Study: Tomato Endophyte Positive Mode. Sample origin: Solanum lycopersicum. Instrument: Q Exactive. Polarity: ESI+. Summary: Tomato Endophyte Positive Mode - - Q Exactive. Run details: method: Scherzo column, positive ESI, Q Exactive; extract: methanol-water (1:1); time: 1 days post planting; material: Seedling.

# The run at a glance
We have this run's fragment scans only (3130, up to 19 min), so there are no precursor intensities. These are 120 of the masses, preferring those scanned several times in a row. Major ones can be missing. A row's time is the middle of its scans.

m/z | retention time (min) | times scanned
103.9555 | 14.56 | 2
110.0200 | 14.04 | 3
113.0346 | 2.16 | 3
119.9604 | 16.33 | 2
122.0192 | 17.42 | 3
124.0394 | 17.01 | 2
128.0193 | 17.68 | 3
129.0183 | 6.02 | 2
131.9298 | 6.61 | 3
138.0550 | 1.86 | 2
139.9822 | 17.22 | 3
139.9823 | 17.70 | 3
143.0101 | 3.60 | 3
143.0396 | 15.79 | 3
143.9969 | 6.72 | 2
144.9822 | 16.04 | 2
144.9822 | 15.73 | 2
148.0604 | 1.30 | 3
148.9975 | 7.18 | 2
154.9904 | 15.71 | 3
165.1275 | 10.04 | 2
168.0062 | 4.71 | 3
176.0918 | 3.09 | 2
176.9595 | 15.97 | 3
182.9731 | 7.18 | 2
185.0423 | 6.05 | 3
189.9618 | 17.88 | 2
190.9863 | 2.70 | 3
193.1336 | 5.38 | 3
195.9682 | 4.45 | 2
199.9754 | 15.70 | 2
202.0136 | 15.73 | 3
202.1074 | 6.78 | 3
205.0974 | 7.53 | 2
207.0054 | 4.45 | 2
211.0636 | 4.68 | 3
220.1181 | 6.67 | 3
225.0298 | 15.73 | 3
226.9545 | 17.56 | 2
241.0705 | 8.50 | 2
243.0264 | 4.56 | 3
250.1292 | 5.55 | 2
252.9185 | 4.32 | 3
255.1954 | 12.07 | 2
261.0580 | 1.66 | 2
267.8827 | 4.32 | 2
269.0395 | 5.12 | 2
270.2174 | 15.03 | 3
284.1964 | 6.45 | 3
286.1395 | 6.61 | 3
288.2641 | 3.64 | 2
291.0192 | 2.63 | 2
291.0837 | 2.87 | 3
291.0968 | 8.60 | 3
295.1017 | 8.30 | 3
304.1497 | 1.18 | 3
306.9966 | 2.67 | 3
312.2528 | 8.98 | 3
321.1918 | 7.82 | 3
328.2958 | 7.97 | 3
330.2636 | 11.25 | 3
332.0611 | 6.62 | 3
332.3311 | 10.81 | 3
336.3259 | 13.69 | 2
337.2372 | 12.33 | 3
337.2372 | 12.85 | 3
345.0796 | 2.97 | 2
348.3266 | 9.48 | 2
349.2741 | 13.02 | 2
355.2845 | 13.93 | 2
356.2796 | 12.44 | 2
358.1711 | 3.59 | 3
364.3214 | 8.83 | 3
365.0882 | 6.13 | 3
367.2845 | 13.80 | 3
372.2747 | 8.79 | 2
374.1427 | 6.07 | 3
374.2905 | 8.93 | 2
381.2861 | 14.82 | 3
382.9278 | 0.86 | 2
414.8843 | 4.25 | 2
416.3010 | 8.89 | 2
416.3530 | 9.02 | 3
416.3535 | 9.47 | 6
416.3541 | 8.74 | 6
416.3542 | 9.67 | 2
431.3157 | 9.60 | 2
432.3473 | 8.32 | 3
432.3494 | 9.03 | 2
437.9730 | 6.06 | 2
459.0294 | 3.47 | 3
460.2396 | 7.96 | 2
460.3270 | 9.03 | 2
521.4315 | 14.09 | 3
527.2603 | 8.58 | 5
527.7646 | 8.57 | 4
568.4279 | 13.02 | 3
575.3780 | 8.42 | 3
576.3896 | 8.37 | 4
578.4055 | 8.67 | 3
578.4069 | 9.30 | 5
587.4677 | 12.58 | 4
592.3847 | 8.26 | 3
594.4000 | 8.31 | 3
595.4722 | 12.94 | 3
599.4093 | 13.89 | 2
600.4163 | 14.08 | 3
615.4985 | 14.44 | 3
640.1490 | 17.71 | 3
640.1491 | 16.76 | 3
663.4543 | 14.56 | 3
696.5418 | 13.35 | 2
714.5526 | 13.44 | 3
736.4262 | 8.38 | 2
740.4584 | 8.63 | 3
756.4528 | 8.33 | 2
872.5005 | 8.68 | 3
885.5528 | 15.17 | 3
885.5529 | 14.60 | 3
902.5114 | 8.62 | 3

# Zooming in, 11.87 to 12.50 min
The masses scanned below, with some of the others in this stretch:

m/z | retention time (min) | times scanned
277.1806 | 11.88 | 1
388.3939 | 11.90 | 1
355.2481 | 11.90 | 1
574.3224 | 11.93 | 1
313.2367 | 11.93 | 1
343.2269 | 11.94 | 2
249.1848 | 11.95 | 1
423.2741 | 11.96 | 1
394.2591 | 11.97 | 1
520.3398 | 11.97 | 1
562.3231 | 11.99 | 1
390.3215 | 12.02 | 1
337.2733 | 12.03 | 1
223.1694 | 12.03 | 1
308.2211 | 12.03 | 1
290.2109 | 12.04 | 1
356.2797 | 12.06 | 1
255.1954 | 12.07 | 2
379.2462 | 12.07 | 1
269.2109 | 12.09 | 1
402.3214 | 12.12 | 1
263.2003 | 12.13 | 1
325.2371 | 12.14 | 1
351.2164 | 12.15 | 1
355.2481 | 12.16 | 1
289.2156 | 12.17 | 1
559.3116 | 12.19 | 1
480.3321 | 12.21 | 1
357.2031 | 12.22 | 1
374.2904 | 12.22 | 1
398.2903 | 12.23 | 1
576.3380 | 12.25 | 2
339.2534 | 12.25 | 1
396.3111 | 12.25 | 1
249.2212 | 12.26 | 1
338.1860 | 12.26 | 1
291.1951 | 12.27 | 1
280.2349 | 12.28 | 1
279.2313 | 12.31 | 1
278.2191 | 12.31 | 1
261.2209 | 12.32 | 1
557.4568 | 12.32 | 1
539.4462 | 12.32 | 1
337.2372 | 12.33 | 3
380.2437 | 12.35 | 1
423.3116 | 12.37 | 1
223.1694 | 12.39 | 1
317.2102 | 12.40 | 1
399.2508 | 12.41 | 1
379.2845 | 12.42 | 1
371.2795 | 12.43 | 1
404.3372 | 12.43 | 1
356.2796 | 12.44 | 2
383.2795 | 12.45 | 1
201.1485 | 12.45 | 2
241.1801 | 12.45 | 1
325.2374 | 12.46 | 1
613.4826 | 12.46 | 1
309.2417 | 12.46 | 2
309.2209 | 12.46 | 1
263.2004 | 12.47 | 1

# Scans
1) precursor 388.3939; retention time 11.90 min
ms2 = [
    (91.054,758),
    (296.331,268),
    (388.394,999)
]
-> [M]+ of C27H50N: N-Benzyldimethylstearyl ammonium, CCCCCCCCCCCCCCCCCC[N+](C)(C)Cc1ccccc1, or an isomer much like it. (p = 0.96). Likely class: Benzene and substituted derivatives.
Peak assignments:
  91.054: C7H7+
  296.331: C20H42N+ (loss of C7H8)
  388.394: precursor

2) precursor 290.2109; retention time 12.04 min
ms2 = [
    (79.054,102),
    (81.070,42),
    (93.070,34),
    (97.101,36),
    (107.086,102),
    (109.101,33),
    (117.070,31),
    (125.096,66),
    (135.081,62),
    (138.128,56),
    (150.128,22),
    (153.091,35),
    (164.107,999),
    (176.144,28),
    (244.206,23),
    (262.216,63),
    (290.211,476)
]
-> The ion is C18H28NO2+. (p = 1.00).
Peak assignments:
  79.054: C6H7+
  81.070: C6H9+
  107.086: C8H11+
  125.096: C8H13O+
  135.081: C9H11O+
  138.128: C9H16N+
  164.107: C10H14NO+
  262.216: C17H28NO+ (loss of CO)
  290.211: precursor

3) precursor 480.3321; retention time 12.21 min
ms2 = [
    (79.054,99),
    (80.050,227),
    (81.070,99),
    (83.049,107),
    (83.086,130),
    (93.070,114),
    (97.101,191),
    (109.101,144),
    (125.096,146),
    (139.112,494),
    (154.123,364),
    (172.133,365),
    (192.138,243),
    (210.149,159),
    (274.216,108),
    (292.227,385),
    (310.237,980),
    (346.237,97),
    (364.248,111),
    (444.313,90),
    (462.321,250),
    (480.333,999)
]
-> Ion formula probably C27H46NO6+. (p = 0.72).
Peak assignments:
  79.054: C6H7+
  80.050: C5H6N+
  81.070: C6H9+
  83.049: C5H7O+
  83.086: C6H11+
  93.070: C7H9+
  97.101: C7H13+
  109.101: C8H13+
  125.096: C8H13O+
  139.112: C9H15O+
  154.123: C9H16NO+
  172.133: C9H18NO2+
  192.138: C12H18NO+
  210.149: C12H20NO2+
  274.216: C18H28NO+
  292.227: C18H30NO2+
  310.237: C18H32NO3+
  346.237: C21H32NO3+
  364.248: C21H34NO4+
  444.313: C27H42NO4+ (loss of 2 H2O)
  462.321: C27H44NO5+ (loss of H2O)
  480.333: precursor

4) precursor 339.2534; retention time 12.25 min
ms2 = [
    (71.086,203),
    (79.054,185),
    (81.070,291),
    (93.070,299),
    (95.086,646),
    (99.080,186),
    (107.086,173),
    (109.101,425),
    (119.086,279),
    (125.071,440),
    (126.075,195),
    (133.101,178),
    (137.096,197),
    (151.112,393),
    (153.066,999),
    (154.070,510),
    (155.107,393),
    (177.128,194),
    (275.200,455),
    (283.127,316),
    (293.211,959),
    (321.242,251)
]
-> Likely formula C20H34O4 ([M+H]+, ion C20H35O4+). (p = 0.87).
Peak assignments:
  71.086: C5H11+
  79.054: C6H7+
  81.070: C6H9+
  93.070: C7H9+
  95.086: C7H11+
  99.080: C6H11O+
  107.086: C8H11+
  109.101: C8H13+
  119.086: C9H11+
  133.101: C10H13+
  137.096: C9H13O+
  151.112: C10H15O+
  155.107: C9H15O2+
  177.128: C12H17O+
  275.200: C18H27O2+
  293.211: C18H29O3+ (loss of C2H6O)
  321.242: C20H33O3+ (loss of H2O)

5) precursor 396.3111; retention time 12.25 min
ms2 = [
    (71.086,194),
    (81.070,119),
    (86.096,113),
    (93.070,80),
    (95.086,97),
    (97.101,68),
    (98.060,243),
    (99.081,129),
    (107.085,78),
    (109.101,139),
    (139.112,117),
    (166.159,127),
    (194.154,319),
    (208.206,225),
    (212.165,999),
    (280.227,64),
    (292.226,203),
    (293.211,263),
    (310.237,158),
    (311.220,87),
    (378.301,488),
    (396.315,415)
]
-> The ion is C23H42NO4+. (p = 0.98).
Peak assignments:
  71.086: C5H11+
  81.070: C6H9+
  86.096: C5H12N+
  93.070: C7H9+
  95.086: C7H11+
  97.101: C7H13+
  98.060: C5H8NO+
  99.081: C6H11O+
  107.085: C8H11+
  109.101: C8H13+
  139.112: C9H15O+
  166.159: C11H20N+
  194.154: C12H20NO+
  208.206: C14H26N+
  212.165: C12H22NO2+
  280.227: C17H30NO2+
  292.226: C18H30NO2+
  293.211: C18H29O3+
  310.237: C18H32NO3+ (loss of C5H10O)
  378.301: C23H40NO3+ (loss of H2O)
  396.315: precursor

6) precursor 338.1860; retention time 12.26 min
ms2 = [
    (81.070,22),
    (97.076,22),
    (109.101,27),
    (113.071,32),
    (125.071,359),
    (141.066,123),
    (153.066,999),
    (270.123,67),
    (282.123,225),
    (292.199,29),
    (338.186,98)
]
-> Likely formula C20H23N3O2 ([M+H]+, ion C20H24N3O2+). (p = 0.79).
Peak assignments:
  125.071: C6H9N2O+
  141.066: C6H9N2O2+
  153.066: C7H9N2O2+
  270.123: C15H16N3O2+ (loss of C5H8)
  282.123: C16H16N3O2+ (loss of C4H8)
  338.186: precursor
Possible structures for C20H23N3O2 [M+H]+ (probability):
  Astepyrazinol A, COc1nc(C)c(=O)[nH]c1Cc1c[nH]c2c(CC=C(C)C)cccc12, p=0.50
  not listed, p=0.50

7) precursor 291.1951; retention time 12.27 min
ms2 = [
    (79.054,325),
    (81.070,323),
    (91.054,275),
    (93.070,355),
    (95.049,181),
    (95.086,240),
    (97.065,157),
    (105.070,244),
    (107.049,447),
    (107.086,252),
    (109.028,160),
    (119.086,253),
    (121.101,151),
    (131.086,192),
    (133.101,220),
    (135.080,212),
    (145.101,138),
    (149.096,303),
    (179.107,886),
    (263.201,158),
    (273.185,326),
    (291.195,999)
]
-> The ion is C18H27O3+. (p = 1.00).
Peak assignments:
  79.054: C6H7+
  81.070: C6H9+
  91.054: C7H7+
  93.070: C7H9+
  95.049: C6H7O+
  95.086: C7H11+
  97.065: C6H9O+
  105.070: C8H9+
  107.049: C7H7O+
  107.086: C8H11+
  109.028: C6H5O2+
  119.086: C9H11+
  121.101: C9H13+
  131.086: C10H11+
  133.101: C10H13+
  135.080: C9H11O+
  145.101: C11H13+
  149.096: C10H13O+
  179.107: C11H15O2+
  263.201: C17H27O2+ (loss of CO)
  273.185: C18H25O2+ (loss of H2O)
  291.195: precursor

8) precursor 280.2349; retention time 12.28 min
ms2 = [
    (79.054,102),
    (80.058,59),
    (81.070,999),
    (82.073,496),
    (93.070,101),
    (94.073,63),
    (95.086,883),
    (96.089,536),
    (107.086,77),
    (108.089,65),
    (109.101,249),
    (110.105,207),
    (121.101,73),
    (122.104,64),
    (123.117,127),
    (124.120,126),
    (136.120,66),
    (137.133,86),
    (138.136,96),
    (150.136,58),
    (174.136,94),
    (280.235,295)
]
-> Probably FA 18:3, C18H30O2, as [M+H]+. What was isolated is the M+1 isotope of that ion. (p = 0.70)

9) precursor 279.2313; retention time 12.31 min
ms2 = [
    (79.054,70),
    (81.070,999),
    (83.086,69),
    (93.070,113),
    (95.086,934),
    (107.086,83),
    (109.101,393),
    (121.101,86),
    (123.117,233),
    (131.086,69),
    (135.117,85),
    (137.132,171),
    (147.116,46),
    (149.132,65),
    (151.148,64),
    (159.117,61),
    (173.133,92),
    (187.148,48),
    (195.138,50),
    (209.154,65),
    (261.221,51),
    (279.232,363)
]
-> [M+H]+ of FA 18:3, C18H30O2; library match, given at the level the spectrum supports. (fatty acid).
Peak assignments:
  79.054: C6H7+
  81.070: C6H9+
  83.086: C6H11+
  93.070: C7H9+
  95.086: C7H11+
  107.086: C8H11+
  109.101: C8H13+
  121.101: C9H13+
  123.117: C9H15+
  131.086: C10H11+
  135.117: C10H15+
  137.132: C10H17+
  147.116: C11H15+
  149.132: C11H17+
  151.148: C11H19+
  195.138: C12H19O2+ (loss of C6H12)
  209.154: C13H21O2+ (loss of C5H10)
  261.221: C18H29O+ (loss of H2O)
  279.232: precursor

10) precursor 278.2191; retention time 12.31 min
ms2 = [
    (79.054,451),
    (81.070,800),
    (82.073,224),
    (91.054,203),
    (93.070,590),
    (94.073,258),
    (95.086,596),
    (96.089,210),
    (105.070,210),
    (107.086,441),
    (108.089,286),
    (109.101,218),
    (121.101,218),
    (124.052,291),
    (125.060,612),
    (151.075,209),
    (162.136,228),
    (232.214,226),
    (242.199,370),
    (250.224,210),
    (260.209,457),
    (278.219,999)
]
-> The ion is C18H29O2+. What was isolated is the M+1 isotope of that ion. (p = 0.92)

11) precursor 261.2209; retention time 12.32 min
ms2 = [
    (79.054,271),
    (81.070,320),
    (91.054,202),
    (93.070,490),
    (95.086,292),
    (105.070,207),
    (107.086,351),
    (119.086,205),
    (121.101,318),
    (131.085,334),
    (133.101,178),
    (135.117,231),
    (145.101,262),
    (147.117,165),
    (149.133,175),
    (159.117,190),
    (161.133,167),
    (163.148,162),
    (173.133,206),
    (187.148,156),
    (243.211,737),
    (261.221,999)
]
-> Elutes with scan 9, and the two masses fit one molecule, C18H30O2, as [M+H]+ there and [M+H-H2O]+ here. Tentatively the lipid FA 18:3 (C18H30O2, [M+H-H2O]+). (p = 0.54).
Peak assignments:
  79.054: C6H7+
  81.070: C6H9+
  91.054: C7H7+
  93.070: C7H9+
  95.086: C7H11+
  105.070: C8H9+
  107.086: C8H11+
  119.086: C9H11+
  121.101: C9H13+
  131.085: C10H11+
  133.101: C10H13+
  135.117: C10H15+
  145.101: C11H13+
  147.117: C11H15+
  149.133: C11H17+
  159.117: C12H15+
  161.133: C12H17+
  163.148: C12H19+ (loss of C6H10O)
  173.133: C13H17+ (loss of C5H12O)
  187.148: C14H19+ (loss of C4H10O)
  243.211: C18H27+ (loss of H2O)
  261.221: precursor

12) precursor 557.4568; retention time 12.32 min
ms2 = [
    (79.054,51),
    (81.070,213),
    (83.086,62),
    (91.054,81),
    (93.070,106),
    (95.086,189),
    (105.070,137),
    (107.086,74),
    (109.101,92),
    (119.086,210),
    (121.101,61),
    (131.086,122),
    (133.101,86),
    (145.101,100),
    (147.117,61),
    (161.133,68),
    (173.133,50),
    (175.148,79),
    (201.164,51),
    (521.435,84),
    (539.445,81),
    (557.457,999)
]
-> Elutes with scan 9, and together they fit one molecule, C18H30O2, as [M+H]+ there and [2M+H]+ here. The ion is then C36H61O4+.
Peak assignments:
  79.054: C6H7+
  81.070: C6H9+
  83.086: C6H11+
  91.054: C7H7+
  93.070: C7H9+
  95.086: C7H11+
  105.070: C8H9+
  107.086: C8H11+
  109.101: C8H13+
  119.086: C9H11+
  121.101: C9H13+
  131.086: C10H11+
  133.101: C10H13+
  145.101: C11H13+
  147.117: C11H15+
  161.133: C12H17+
  173.133: C13H17+
  175.148: C13H19+
  201.164: C15H21+
  521.435: C36H57O2+ (loss of 2 H2O)
  539.445: C36H59O3+ (loss of H2O)
  557.457: precursor

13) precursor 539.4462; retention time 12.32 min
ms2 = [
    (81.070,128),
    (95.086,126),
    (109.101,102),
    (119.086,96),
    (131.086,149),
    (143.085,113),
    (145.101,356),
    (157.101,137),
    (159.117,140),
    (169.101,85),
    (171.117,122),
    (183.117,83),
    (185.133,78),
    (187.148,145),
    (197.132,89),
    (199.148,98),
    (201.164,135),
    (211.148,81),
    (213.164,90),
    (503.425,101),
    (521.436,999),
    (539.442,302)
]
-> Ion formula probably C36H59O3+. (p = 0.78).
Peak assignments:
  81.070: C6H9+
  95.086: C7H11+
  109.101: C8H13+
  119.086: C9H11+
  131.086: C10H11+
  143.085: C11H11+
  145.101: C11H13+
  157.101: C12H13+
  159.117: C12H15+
  169.101: C13H13+
  171.117: C13H15+
  183.117: C14H15+
  185.133: C14H17+
  187.148: C14H19+
  197.132: C15H17+
  199.148: C15H19+
  201.164: C15H21+
  211.148: C16H19+
  213.164: C16H21+
  503.425: C36H55O+ (loss of 2 H2O)
  521.436: C36H57O2+ (loss of H2O)
  539.442: precursor

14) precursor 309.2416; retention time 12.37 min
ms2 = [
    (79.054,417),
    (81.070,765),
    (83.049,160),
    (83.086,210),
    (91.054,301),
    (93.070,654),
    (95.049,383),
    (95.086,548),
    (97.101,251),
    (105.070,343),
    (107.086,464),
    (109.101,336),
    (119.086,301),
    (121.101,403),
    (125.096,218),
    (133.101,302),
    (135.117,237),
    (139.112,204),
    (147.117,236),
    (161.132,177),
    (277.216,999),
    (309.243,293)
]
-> The ion is C19H33O3+. (p = 1.00). Likely class: Fatty Acyls.
Peak assignments:
  79.054: C6H7+
  81.070: C6H9+
  83.049: C5H7O+
  83.086: C6H11+
  91.054: C7H7+
  93.070: C7H9+
  95.049: C6H7O+
  95.086: C7H11+
  97.101: C7H13+
  105.070: C8H9+
  107.086: C8H11+
  109.101: C8H13+
  119.086: C9H11+
  121.101: C9H13+
  125.096: C8H13O+
  133.101: C10H13+
  135.117: C10H15+
  139.112: C9H15O+
  147.117: C11H15+
  161.132: C12H17+
  277.216: C18H29O2+ (loss of CH4O)
  309.243: precursor

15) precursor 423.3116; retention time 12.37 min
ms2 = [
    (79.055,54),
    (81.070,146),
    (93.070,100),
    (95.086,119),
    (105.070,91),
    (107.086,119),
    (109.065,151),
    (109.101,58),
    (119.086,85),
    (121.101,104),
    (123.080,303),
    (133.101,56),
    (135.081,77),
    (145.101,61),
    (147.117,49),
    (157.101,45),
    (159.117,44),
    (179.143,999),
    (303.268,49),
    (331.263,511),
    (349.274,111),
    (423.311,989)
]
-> The ion is C25H43O5+. (p = 0.97).
Peak assignments:
  79.055: C6H7+
  81.070: C6H9+
  93.070: C7H9+
  95.086: C7H11+
  105.070: C8H9+
  107.086: C8H11+
  109.065: C7H9O+
  109.101: C8H13+
  119.086: C9H11+
  121.101: C9H13+
  123.080: C8H11O+
  133.101: C10H13+
  135.081: C9H11O+
  145.101: C11H13+
  147.117: C11H15+
  157.101: C12H13+
  159.117: C12H15+
  179.143: C12H19O+
  303.268: C21H35O+
  331.263: C22H35O2+ (loss of C3H8O3)
  349.274: C22H37O3+ (loss of C3H6O2)
  423.311: precursor

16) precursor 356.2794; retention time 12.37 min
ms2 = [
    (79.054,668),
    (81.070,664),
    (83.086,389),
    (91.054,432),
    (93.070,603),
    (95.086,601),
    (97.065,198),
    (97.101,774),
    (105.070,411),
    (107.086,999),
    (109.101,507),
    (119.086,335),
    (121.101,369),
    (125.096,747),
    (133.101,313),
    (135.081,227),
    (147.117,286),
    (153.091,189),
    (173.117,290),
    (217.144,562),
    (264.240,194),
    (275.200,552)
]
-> The ion is C20H38NO4+. (p = 0.91).
Peak assignments:
  79.054: C6H7+
  81.070: C6H9+
  83.086: C6H11+
  91.054: C7H7+
  93.070: C7H9+
  95.086: C7H11+
  97.065: C6H9O+
  97.101: C7H13+
  105.070: C8H9+
  107.086: C8H11+
  109.101: C8H13+
  119.086: C9H11+
  121.101: C9H13+
  125.096: C8H13O+
  133.101: C10H13+
  135.081: C9H11O+
  147.117: C11H15+
  153.091: C9H13O2+
  173.117: C9H17O3+
  217.144: C11H21O4+
  275.200: C18H27O2+

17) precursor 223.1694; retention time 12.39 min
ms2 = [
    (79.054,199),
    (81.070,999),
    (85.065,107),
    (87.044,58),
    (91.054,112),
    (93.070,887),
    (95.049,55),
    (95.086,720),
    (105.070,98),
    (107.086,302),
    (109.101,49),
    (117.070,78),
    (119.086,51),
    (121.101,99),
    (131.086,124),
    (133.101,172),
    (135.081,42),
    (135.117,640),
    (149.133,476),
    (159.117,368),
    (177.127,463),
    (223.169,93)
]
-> The ion is C14H23O2+. (p = 1.00).
Peak assignments:
  79.054: C6H7+
  81.070: C6H9+
  85.065: C5H9O+
  87.044: C4H7O2+
  91.054: C7H7+
  93.070: C7H9+
  95.049: C6H7O+
  95.086: C7H11+
  105.070: C8H9+
  107.086: C8H11+
  109.101: C8H13+
  117.070: C9H9+
  119.086: C9H11+
  121.101: C9H13+
  133.101: C10H13+ (loss of C4H10O2)
  135.081: C9H11O+ (loss of C5H12O)
  135.117: C10H15+ (loss of C4H8O2)
  149.133: C11H17+ (loss of C3H6O2)
  159.117: C12H15+
  177.127: C12H17O+ (loss of C2H6O)
  223.169: precursor

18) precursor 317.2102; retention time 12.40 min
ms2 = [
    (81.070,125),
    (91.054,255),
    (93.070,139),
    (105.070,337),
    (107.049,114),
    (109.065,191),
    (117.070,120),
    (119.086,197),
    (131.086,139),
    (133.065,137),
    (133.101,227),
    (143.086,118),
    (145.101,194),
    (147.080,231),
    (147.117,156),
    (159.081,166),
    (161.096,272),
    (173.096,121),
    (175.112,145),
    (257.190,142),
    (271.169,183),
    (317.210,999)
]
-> The ion is C20H29O3+. (p = 0.98).
Peak assignments:
  81.070: C6H9+
  91.054: C7H7+
  93.070: C7H9+
  105.070: C8H9+
  107.049: C7H7O+
  109.065: C7H9O+
  117.070: C9H9+
  119.086: C9H11+
  131.086: C10H11+
  133.065: C9H9O+
  133.101: C10H13+
  143.086: C11H11+
  145.101: C11H13+
  147.080: C10H11O+
  147.117: C11H15+
  159.081: C11H11O+
  161.096: C11H13O+
  173.096: C12H13O+
  175.112: C12H15O+
  257.190: C18H25O+ (loss of C2H4O2)
  271.169: C18H23O2+ (loss of C2H6O)
  317.210: precursor

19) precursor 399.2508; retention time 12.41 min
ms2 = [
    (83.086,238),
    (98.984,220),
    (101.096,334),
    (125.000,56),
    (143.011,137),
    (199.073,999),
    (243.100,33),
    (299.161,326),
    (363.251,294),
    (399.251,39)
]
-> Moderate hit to Tri(butoxyethyl)phosphate, CCCCOCCOP(=O)(OCCOCCCC)OCCOCCCC; C18H39O7P as [M+H]+. The formula is firmer than the structure. Belongs to Organic acids and derivatives / Organic phosphoric acids and derivatives.
Peak assignments:
  83.086: C6H11+
  98.984: H4O4P+
  101.096: C6H13O+
  125.000: C2H6O4P+
  143.011: C2H8O5P+
  199.073: C6H16O5P+
  243.100: C8H20O6P+
  299.161: C12H28O6P+
  399.251: precursor

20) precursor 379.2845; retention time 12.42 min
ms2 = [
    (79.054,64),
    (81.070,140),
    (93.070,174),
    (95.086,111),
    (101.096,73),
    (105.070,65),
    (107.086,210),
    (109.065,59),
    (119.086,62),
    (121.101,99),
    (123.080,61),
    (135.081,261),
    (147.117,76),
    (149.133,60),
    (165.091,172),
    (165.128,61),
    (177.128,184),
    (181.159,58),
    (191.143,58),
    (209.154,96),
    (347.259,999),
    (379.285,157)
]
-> The ion is C23H39O4+. (p = 0.99).
Peak assignments:
  79.054: C6H7+
  81.070: C6H9+
  93.070: C7H9+
  95.086: C7H11+
  101.096: C6H13O+
  105.070: C8H9+
  107.086: C8H11+
  109.065: C7H9O+
  119.086: C9H11+
  121.101: C9H13+
  123.080: C8H11O+
  135.081: C9H11O+
  147.117: C11H15+
  149.133: C11H17+
  165.091: C10H13O2+
  165.128: C11H17O+
  177.128: C12H17O+
  181.159: C12H21O+
  191.143: C13H19O+
  209.154: C13H21O2+
  347.259: C22H35O3+ (loss of CH4O)
  379.285: precursor

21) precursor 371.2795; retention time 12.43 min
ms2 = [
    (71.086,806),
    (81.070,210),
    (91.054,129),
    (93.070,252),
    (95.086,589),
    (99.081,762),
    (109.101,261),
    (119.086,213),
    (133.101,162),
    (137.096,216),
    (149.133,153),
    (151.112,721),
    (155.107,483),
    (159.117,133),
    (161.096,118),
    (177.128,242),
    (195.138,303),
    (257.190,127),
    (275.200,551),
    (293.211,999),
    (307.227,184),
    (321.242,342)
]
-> Likely formula C21H38O5 ([M+H]+, ion C21H39O5+). (p = 0.87).
Peak assignments:
  71.086: C5H11+
  81.070: C6H9+
  91.054: C7H7+
  93.070: C7H9+
  95.086: C7H11+
  99.081: C6H11O+
  109.101: C8H13+
  119.086: C9H11+
  133.101: C10H13+
  137.096: C9H13O+
  149.133: C11H17+
  151.112: C10H15O+
  155.107: C9H15O2+
  159.117: C12H15+
  161.096: C11H13O+
  177.128: C12H17O+
  195.138: C12H19O2+
  257.190: C18H25O+
  275.200: C18H27O2+
  293.211: C18H29O3+
  307.227: C19H31O3+
  321.242: C20H33O3+

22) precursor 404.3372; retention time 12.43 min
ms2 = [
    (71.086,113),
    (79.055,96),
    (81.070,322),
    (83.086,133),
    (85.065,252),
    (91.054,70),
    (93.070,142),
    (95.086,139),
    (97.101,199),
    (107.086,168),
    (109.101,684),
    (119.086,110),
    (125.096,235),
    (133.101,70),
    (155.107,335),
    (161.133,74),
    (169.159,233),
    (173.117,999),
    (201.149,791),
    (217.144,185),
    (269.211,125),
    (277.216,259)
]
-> Likely formula C22H42O5 ([M+NH4]+, ion C22H46NO5+). (p = 0.90).
Peak assignments:
  71.086: C5H11+
  79.055: C6H7+
  81.070: C6H9+
  83.086: C6H11+
  85.065: C5H9O+
  91.054: C7H7+
  93.070: C7H9+
  95.086: C7H11+
  97.101: C7H13+
  107.086: C8H11+
  109.101: C8H13+
  119.086: C9H11+
  125.096: C8H13O+
  133.101: C10H13+
  155.107: C9H15O2+
  161.133: C12H17+
  169.159: C11H21O+
  173.117: C9H17O3+
  201.149: C11H21O3+
  217.144: C11H21O4+

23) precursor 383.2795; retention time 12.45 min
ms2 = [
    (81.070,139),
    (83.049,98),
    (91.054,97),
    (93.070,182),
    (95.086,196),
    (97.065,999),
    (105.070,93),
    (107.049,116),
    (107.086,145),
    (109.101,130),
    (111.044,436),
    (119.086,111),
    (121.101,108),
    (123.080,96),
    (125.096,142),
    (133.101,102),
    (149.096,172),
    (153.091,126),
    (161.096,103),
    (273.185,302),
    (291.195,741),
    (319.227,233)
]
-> The ion is C22H39O5+. (p = 0.98).
Peak assignments:
  81.070: C6H9+
  83.049: C5H7O+
  91.054: C7H7+
  93.070: C7H9+
  95.086: C7H11+
  97.065: C6H9O+
  105.070: C8H9+
  107.049: C7H7O+
  107.086: C8H11+
  109.101: C8H13+
  111.044: C6H7O2+
  119.086: C9H11+
  121.101: C9H13+
  123.080: C8H11O+
  125.096: C8H13O+
  133.101: C10H13+
  149.096: C10H13O+
  153.091: C9H13O2+
  161.096: C11H13O+
  319.227: C20H31O3+

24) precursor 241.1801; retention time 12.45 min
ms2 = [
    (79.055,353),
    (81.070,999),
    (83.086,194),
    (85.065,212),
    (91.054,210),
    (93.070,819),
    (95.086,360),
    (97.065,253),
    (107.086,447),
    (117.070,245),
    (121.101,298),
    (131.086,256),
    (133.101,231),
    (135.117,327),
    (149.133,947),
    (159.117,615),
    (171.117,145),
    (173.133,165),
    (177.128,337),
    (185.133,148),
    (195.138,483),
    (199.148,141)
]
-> Tentatively the lipid FA 12:2;O ethyl ester (C14H24O3, [M+H]+). (p = 0.58).
Peak assignments:
  79.055: C6H7+
  81.070: C6H9+
  83.086: C6H11+
  85.065: C5H9O+
  91.054: C7H7+
  93.070: C7H9+
  95.086: C7H11+
  97.065: C6H9O+
  107.086: C8H11+
  117.070: C9H9+
  121.101: C9H13+
  131.086: C10H11+
  135.117: C10H15+
  149.133: C11H17+ (loss of C3H8O3)
  159.117: C12H15+
  171.117: C13H15+
  173.133: C13H17+
  177.128: C12H17O+
  195.138: C12H19O2+ (loss of C2H6O)

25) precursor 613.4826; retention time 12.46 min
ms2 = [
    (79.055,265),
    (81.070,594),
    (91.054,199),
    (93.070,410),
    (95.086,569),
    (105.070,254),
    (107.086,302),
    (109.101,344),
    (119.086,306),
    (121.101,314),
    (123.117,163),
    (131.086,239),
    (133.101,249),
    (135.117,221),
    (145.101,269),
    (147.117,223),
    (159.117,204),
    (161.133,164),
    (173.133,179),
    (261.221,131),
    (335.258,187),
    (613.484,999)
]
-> The ion is C39H65O5+. (p = 1.00). Likely class: Glycerolipids.
Peak assignments:
  79.055: C6H7+
  81.070: C6H9+
  91.054: C7H7+
  93.070: C7H9+
  95.086: C7H11+
  105.070: C8H9+
  107.086: C8H11+
  109.101: C8H13+
  119.086: C9H11+
  121.101: C9H13+
  123.117: C9H15+
  131.086: C10H11+
  133.101: C10H13+
  135.117: C10H15+
  145.101: C11H13+
  147.117: C11H15+
  159.117: C12H15+
  161.133: C12H17+
  173.133: C13H17+
  261.221: C18H29O+
  335.258: C21H35O3+
  613.484: precursor

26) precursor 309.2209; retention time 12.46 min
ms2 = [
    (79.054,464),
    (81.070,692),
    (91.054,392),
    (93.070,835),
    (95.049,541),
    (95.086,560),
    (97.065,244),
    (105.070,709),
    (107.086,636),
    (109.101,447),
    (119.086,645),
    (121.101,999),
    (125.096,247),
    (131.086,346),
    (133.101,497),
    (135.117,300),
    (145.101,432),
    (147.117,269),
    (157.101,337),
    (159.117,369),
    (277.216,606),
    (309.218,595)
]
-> Tentative formulas, best first: C22H29O+ 0.79. If C22H29O+: assigned product ions: 159.117 C12H15+, 157.101 C12H13+, 147.117 C11H15+, 145.101 C11H13+, 135.117 C10H15+, 133.101 C10H13+, 131.086 C10H11+, 125.096 C8H13O+, 121.101 C9H13+, 119.086 C9H11+, 109.101 C8H13+, 107.086 C8H11+, 105.070 C8H9+, 97.065 C6H9O+, 95.086 C7H11+, 95.049 C6H7O+, 93.070 C7H9+, 91.054 C7H7+, 81.070 C6H9+, 79.054 C6H7+.

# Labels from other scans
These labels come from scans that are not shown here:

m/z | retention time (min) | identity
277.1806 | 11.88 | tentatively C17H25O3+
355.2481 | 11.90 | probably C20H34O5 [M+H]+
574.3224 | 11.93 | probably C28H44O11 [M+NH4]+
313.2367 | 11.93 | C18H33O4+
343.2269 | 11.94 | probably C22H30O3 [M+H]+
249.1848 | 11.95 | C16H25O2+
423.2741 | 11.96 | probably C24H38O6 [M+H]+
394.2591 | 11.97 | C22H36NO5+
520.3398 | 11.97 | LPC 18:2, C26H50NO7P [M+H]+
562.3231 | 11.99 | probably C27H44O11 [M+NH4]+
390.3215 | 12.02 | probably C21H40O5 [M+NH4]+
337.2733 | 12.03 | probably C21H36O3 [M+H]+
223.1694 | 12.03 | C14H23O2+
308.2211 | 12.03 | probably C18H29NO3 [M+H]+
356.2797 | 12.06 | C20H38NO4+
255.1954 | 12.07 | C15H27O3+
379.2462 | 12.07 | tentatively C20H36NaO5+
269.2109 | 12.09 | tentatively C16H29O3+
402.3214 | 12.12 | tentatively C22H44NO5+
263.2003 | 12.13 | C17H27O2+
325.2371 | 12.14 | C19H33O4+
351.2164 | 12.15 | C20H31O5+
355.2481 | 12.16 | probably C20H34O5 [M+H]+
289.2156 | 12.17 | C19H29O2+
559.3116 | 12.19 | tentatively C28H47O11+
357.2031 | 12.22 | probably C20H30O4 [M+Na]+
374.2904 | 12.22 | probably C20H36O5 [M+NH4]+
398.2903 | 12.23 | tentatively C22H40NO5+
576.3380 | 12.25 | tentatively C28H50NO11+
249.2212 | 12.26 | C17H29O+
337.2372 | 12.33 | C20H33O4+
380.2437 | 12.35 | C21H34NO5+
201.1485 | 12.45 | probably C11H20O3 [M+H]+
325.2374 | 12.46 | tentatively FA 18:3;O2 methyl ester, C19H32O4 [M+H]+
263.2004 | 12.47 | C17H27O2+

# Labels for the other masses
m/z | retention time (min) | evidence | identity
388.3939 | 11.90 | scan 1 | N-Benzyldimethylstearyl ammonium or an isomer, C27H50N [M]+, usually a lab contaminant
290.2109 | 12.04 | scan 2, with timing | probably [M+H-H2O]+ of the molecule that gives 308.2211 (C18H29NO3)
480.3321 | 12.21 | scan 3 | tentatively C27H46NO6+
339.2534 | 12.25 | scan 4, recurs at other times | probably C20H34O4 [M+H]+ (perhaps background, or a peak's tail)
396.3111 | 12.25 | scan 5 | C23H42NO4+
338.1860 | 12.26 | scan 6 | probably C20H23N3O2 [M+H]+
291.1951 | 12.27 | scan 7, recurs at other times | C18H27O3+ (perhaps background, or a peak's tail)
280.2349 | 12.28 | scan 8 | perhaps an isotope peak of C18H31O2+
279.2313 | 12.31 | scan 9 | putatively FA 18:3, C18H30O2 [M+H]+
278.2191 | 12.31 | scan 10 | perhaps an isotope peak of C18H29O2+
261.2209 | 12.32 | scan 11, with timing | probably [M+H-H2O]+ of the molecule that gives 279.2313 (putatively FA 18:3)
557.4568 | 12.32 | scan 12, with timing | probably [2M+H]+ of the molecule that gives 279.2313 (putatively FA 18:3)
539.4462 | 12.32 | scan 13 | tentatively C36H59O3+
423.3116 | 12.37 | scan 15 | C25H43O5+
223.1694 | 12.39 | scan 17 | C14H23O2+
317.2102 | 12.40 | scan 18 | C20H29O3+
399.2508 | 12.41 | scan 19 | tentatively Tri(butoxyethyl)phosphate or an isomer, C18H39O7P [M+H]+, usually a lab contaminant
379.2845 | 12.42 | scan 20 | C23H39O4+
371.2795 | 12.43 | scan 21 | probably C21H38O5 [M+H]+
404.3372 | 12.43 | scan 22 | probably C22H42O5 [M+NH4]+
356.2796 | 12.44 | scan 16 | C20H38NO4+
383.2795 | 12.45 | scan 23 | C22H39O5+
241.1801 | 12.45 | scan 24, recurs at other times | tentatively FA 12:2;O ethyl ester, C14H24O3 [M+H]+ (perhaps background, or a peak's tail)
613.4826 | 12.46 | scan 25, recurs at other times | C39H65O5+ (perhaps background, or a peak's tail)
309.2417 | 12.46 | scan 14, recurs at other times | C19H33O3+ (perhaps background, or a peak's tail)
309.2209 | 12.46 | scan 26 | unlabelled

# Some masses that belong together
- At 12.03 min, 2 masses probably come from one molecule, C18H29NO3: 308.2211 [M+H]+ and 290.2109 [M+H-H2O]+.
- At 12.31 min, 3 masses probably come from one molecule, putatively FA 18:3 (C18H30O2): 279.2313 [M+H]+, 261.2209 [M+H-H2O]+ and 557.4568 [2M+H]+.